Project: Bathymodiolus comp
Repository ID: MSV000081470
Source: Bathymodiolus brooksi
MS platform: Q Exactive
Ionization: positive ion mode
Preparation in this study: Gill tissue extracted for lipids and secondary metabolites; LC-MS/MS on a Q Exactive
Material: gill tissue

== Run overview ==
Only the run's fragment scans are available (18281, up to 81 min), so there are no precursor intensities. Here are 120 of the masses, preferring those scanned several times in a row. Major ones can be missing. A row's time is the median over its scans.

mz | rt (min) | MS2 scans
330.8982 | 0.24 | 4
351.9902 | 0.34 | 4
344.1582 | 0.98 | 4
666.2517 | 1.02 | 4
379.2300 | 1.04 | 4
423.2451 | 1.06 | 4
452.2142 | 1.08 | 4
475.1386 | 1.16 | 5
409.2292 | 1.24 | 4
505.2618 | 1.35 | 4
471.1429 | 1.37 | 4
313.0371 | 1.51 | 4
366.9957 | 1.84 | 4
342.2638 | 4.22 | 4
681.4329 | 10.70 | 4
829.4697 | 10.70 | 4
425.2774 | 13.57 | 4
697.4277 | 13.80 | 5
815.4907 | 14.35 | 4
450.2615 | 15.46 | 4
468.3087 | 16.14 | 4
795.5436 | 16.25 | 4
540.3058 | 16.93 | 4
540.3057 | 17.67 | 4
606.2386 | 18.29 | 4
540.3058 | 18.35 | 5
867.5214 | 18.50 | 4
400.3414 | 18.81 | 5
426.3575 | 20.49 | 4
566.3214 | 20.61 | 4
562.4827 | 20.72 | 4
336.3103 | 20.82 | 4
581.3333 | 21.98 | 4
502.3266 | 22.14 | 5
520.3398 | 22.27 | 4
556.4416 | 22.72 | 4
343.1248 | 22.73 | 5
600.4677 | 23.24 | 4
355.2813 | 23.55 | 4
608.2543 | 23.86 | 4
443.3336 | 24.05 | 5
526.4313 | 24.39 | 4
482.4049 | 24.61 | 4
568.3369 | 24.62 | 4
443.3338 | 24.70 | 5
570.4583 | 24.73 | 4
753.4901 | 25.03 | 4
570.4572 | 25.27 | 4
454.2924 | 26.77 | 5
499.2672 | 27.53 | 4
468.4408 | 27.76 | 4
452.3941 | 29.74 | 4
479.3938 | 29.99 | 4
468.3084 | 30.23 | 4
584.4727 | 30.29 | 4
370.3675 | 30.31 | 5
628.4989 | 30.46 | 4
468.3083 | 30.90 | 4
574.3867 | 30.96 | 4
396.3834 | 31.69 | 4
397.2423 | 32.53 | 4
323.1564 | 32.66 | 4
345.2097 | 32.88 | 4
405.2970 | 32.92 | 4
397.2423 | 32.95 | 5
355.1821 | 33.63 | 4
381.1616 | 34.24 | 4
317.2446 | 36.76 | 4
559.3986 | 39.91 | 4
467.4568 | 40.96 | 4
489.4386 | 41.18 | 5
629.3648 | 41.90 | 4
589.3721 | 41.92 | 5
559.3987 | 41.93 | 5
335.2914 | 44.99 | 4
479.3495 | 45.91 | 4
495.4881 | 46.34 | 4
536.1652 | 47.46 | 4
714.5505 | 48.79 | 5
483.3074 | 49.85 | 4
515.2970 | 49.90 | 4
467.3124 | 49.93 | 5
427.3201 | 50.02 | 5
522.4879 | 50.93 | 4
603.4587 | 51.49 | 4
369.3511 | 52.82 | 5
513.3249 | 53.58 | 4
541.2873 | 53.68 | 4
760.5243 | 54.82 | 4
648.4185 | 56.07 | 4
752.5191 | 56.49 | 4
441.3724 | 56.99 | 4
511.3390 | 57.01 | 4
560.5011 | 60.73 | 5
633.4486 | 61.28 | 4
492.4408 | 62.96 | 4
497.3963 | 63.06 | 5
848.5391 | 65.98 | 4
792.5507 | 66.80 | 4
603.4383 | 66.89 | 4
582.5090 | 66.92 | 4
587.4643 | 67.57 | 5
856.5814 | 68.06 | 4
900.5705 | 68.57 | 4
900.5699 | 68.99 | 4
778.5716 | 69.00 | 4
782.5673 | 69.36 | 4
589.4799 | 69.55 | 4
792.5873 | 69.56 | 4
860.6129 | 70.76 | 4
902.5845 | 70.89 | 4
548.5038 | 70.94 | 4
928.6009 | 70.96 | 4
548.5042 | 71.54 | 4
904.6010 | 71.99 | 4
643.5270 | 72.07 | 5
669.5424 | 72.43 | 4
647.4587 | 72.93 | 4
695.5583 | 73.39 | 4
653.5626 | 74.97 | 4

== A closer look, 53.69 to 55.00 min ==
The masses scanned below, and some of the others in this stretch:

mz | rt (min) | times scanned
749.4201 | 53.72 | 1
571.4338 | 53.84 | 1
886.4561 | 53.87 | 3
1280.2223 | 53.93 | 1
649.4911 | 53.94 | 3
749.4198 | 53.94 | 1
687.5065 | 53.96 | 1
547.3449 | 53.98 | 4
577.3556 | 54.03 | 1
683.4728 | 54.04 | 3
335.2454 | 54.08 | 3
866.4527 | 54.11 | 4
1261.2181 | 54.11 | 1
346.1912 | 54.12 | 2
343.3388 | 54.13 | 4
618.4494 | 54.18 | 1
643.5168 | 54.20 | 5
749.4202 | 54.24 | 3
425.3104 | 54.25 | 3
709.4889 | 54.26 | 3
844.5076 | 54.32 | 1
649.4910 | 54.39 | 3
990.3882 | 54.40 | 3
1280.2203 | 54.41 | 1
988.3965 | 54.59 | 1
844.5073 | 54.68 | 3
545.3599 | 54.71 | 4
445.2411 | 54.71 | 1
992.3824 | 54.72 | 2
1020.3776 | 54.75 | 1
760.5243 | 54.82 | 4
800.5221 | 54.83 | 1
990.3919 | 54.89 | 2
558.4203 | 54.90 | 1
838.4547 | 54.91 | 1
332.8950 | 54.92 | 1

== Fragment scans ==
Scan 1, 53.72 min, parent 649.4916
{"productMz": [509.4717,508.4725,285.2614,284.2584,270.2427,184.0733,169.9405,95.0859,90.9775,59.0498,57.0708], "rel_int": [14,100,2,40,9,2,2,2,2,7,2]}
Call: Best ion formula, uncertain: C34H70N2O7P+.
Peaks:
  59.0498: C3H7O+
  270.2427: C16H32NO2+
  284.2584: C17H34NO2+
  508.4725: C32H62NO3+ (loss of C2H8NO4P)

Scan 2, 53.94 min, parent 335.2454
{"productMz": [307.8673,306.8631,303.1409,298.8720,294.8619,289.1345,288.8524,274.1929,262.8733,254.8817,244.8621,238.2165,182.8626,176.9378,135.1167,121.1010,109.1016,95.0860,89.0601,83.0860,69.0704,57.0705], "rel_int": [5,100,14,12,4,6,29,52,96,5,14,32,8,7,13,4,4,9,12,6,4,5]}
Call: Low-mass fragments fit 95.0860 C7H11+, 89.0601 C4H9O2+, 83.0860 C6H11+, 57.0705 C4H9+. No confident formula. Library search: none.

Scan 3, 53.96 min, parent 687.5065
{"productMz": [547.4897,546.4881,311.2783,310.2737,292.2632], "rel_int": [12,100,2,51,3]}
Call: Best ion formula, uncertain: C37H72N2O7P+.
Peaks:
  546.4881: C35H64NO3+ (loss of C2H8NO4P)

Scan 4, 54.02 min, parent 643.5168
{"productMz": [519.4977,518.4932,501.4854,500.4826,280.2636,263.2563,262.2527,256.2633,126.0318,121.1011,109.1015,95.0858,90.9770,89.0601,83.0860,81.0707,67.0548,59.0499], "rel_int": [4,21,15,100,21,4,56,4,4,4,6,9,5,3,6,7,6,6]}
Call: Tentatively CCCCCCCCCC=CCCC=CC(O)C(COP(=O)(O)CCN)NC(=O)CCCCCCCCCCCCCCC or a related isomer (C36H71N2O5P, [M+H]+).
Possible structures for C36H71N2O5P [M+H]+ (probability):
  CCCCCCCCCC=CCCC=CC(O)C(COP(=O)(O)CCN)NC(=O)CCCCCCCCCCCCCCC, p=0.38
  other, p=0.62
Peaks:
  59.0499: C3H7O+
  67.0548: C5H7+
  81.0707: C6H9+
  83.0860: C6H11+
  95.0858: C7H11+
  109.1015: C8H13+
  126.0318: C2H9NO3P+
  262.2527: C18H32N+
  280.2636: C18H34NO+
  500.4826: C34H62NO+
  518.4932: C34H64NO2+ (loss of C2H8NO3P)

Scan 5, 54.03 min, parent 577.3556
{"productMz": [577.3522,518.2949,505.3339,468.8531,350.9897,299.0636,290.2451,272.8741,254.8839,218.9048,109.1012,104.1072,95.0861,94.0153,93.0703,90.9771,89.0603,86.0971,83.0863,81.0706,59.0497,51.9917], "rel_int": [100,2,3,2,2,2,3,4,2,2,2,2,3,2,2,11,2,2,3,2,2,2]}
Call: Low-mass fragments fit 109.1012 C8H13+, 104.1072 C5H14NO+, 95.0861 C7H11+, 93.0703 C7H9+, 89.0603 C4H9O2+, 86.0971 C5H12N+, 83.0863 C6H11+, 81.0706 C6H9+, 59.0497 C3H7O+. No confident formula. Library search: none.

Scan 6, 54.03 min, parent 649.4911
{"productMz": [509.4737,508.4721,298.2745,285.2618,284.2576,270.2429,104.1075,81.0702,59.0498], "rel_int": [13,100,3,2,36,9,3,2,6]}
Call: Best ion formula, uncertain: C34H70N2O7P+.

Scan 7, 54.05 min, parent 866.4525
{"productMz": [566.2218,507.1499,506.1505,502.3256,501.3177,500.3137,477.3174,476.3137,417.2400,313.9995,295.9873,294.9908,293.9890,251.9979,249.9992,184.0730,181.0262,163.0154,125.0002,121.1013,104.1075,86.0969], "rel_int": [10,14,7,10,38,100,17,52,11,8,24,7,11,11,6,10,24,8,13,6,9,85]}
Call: Low-mass fragments fit 121.1013 C9H13+, 104.1075 C5H14NO+, 86.0969 C5H12N+. No confident formula. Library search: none.

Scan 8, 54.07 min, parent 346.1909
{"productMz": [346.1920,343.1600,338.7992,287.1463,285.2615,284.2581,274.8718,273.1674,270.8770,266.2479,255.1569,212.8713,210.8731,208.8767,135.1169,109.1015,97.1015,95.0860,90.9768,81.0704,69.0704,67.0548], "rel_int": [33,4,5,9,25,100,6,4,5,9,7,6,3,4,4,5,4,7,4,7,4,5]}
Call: Low-mass fragments fit 95.0860 C7H11+, 81.0704 C6H9+, 67.0548 C5H7+. No confident formula. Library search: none.

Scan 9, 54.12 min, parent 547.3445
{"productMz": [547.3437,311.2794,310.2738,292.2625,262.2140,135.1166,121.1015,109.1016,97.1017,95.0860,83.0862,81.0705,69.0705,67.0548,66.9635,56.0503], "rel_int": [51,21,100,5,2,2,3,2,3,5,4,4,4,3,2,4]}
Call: Composition C26H52NaO10+; not identified further. This ion alone may not settle the call.

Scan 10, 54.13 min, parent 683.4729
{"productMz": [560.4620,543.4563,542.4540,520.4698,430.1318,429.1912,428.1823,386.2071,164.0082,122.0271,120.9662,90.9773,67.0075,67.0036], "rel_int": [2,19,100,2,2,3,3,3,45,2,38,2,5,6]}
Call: Composition C35H69N2NaO7P+; not identified further.

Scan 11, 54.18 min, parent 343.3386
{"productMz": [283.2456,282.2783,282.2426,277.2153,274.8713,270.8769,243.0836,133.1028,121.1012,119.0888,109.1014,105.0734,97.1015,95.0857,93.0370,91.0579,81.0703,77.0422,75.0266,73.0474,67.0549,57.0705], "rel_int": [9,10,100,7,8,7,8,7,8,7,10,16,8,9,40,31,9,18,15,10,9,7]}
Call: Low-mass fragments fit 121.1012 C9H13+, 109.1014 C8H13+, 97.1015 C7H13+, 95.0857 C7H11+, 81.0703 C6H9+, 67.0549 C5H7+, 57.0705 C4H9+. No confident formula. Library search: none.

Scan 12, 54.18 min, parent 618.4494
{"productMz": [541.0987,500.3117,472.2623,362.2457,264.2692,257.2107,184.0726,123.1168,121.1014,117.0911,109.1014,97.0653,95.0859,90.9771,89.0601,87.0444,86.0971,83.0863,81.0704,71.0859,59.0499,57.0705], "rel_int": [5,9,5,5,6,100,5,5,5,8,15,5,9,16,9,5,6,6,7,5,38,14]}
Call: Composition C33H65NO7P+; not identified further.

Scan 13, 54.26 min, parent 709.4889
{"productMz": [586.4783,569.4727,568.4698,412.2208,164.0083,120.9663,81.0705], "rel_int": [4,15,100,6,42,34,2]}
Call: C37H71N2NaO7P+; most likely C37H71N2O7P as [M+Na]+. No structure assigned.
Peaks:
  164.0083: C2H8NNaO4P+
  568.4698: C35H63NNaO3+ (loss of C2H8NO4P)

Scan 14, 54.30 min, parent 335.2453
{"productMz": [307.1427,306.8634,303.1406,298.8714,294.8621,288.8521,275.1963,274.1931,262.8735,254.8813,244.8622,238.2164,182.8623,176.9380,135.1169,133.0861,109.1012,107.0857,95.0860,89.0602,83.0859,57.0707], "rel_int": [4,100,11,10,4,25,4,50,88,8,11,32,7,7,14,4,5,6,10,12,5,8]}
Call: Low-mass fragments fit 135.1169 C10H15+, 109.1012 C8H13+, 107.0857 C8H11+, 95.0860 C7H11+, 89.0602 C4H9O2+, 83.0859 C6H11+. No confident formula. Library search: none.

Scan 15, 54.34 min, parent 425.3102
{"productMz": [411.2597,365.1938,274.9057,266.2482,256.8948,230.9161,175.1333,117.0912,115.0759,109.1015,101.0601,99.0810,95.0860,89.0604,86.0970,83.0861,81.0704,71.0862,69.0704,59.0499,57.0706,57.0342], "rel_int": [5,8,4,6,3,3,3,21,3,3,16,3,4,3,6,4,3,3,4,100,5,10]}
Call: [M+H]+ of C21H44O8; probably PPG (7), CC(O)COC(C)COC(C)COC(C)COC(C)COC(C)COC(C)CO or a near isomer.
Possible structures for C21H44O8 [M+H]+ (probability):
  PPG (7), CC(O)COC(C)COC(C)COC(C)COC(C)COC(C)COC(C)CO, p=0.16
  CC(O)COCC(C)OCC(C)OCC(C)OCC(C)OCC(C)OCC(C)O, p=0.05
  other, p=0.79
Peaks:
  57.0342: C3H5O+
  57.0706: C4H9+
  59.0499: C3H7O+
  69.0704: C5H9+
  83.0861: C6H11+
  101.0601: C5H9O2+
  117.0912: C6H13O2+

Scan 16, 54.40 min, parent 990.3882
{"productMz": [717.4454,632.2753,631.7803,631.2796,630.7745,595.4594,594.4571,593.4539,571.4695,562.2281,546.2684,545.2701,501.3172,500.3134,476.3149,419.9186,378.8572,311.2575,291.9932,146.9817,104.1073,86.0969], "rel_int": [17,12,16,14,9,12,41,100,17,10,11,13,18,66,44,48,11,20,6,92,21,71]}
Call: Low-mass fragments fit 104.1073 C5H14NO+, 86.0969 C5H12N+. No confident formula. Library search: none.

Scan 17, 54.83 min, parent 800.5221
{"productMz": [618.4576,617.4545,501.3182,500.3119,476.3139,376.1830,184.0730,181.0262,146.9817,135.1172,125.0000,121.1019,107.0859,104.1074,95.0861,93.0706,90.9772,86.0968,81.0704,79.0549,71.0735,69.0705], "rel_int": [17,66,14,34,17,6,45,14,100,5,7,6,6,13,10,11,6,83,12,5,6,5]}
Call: A weak lead: PC 36:6, C44H76NO8P, [M+Na]+.
Peaks:
  69.0705: C5H9+
  79.0549: C6H7+
  81.0704: C6H9+
  86.0968: C5H12N+
  93.0706: C7H9+
  95.0861: C7H11+
  104.1074: C5H14NO+
  107.0859: C8H11+
  121.1019: C9H13+
  135.1172: C10H15+
  146.9817: C2H5NaO4P+
  500.3119: C24H48NNaO6P+

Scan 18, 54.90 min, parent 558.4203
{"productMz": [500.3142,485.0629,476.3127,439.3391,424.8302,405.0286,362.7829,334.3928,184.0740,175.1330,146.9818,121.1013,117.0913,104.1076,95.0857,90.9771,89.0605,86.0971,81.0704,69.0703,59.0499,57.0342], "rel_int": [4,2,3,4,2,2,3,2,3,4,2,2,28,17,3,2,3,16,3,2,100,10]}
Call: Likely PPG (9), CC(O)COC(C)COC(C)COC(C)COC(C)COC(C)COC(C)COC(C)COC(C)CO (C27H56O10, [M+NH4]+).
Possible structures for C27H56O10 [M+NH4]+ (probability):
  PPG (9), CC(O)COC(C)COC(C)COC(C)COC(C)COC(C)COC(C)COC(C)COC(C)CO, p=0.89
  other, p=0.11
Peaks:
  57.0342: C3H5O+
  59.0499: C3H7O+
  117.0913: C6H13O2+

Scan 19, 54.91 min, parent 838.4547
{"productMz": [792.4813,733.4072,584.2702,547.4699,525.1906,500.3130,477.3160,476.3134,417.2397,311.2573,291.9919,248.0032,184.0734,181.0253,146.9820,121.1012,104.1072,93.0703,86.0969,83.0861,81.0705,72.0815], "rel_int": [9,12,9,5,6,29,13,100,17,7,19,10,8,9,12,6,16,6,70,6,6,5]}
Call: Low-mass fragments fit 121.1012 C9H13+, 104.1072 C5H14NO+, 93.0703 C7H9+, 86.0969 C5H12N+, 83.0861 C6H11+, 81.0705 C6H9+, 72.0815 C4H10N+. No confident formula. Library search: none.

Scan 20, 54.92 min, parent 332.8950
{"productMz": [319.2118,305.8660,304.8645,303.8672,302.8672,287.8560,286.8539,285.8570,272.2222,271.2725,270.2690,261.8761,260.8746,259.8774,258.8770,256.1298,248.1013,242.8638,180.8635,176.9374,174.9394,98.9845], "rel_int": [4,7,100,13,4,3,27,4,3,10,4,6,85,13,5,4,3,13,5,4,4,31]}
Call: Likely inorganic or metal-containing ion.

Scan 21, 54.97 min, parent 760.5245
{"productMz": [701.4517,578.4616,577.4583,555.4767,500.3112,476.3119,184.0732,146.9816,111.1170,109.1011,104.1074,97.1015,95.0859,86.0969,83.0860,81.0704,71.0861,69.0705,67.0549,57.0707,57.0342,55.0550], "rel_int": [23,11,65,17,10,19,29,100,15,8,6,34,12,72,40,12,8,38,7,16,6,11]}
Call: C42H76NNaO7P+; most likely C42H76NO7P as [M+Na]+. No structure assigned.
Peaks:
  55.0550: C4H7+
  57.0342: C3H5O+
  57.0707: C4H9+
  67.0549: C5H7+
  69.0705: C5H9+
  71.0861: C5H11+
  81.0704: C6H9+
  83.0860: C6H11+
  86.0969: C5H12N+
  95.0859: C7H11+
  97.1015: C7H13+
  104.1074: C5H14NO+
  109.1011: C8H13+
  111.1170: C8H15+
  146.9816: C2H5NaO4P+
  476.3119: C22H48NNaO6P+
  500.3112: C24H48NNaO6P+
  555.4767: C35H64NaO3+
  701.4517: C39H67NaO7P+ (loss of C3H9N)

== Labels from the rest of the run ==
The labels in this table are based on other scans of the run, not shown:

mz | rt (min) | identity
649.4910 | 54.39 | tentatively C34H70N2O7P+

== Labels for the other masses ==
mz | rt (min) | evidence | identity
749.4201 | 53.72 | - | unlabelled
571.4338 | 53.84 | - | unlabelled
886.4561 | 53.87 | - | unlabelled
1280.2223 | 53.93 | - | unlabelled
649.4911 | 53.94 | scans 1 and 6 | tentatively C34H70N2O7P+
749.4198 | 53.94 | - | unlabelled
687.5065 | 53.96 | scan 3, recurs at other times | tentatively C37H72N2O7P+ (perhaps background, or a peak's tail)
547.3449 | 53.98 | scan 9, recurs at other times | probably C26H52NaO10+ (perhaps background, or a peak's tail)
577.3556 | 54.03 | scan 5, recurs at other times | unlabelled (perhaps background, or a peak's tail)
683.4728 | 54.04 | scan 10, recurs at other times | probably C35H69N2NaO7P+ (perhaps background, or a peak's tail)
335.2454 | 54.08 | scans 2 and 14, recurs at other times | unlabelled (perhaps background, or a peak's tail)
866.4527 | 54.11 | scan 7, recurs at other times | unlabelled (perhaps background, or a peak's tail)
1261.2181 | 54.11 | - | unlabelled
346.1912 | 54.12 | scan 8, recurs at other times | unlabelled (perhaps background, or a peak's tail)
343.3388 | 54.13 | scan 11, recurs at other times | unlabelled (perhaps background, or a peak's tail)
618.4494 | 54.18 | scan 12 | probably C33H65NO7P+
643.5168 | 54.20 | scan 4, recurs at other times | tentatively CCCCCCCCCC=CCCC=CC(O)C(COP(=O)(O)CCN)NC(=O)CCCCCCCCCCCCCCC or an isomer, C36H71N2O5P [M+H]+ (perhaps background, or a peak's tail)
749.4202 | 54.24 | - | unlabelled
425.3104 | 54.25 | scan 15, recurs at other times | likely PPG (7) or an isomer, C21H44O8 [M+H]+, usually a lab contaminant (perhaps background, or a peak's tail)
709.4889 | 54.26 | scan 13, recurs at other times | probably C37H71N2O7P [M+Na]+ (perhaps background, or a peak's tail)
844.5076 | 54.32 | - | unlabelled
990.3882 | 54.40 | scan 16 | unlabelled
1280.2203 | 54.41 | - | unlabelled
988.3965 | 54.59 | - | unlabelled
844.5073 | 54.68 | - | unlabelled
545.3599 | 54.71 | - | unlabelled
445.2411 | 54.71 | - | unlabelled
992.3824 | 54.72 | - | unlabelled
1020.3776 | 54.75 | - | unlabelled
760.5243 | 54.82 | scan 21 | probably C42H76NO7P [M+Na]+
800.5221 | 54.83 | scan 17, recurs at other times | tentatively PC 36:6, C44H76NO8P [M+Na]+ (perhaps background, or a peak's tail)
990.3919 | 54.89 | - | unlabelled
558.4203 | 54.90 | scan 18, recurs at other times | likely PPG (9), C27H56O10 [M+NH4]+, usually a lab contaminant (perhaps background, or a peak's tail)
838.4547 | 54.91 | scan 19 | unlabelled
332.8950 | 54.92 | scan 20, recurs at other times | probably an inorganic or metal-containing ion (perhaps background, or a peak's tail)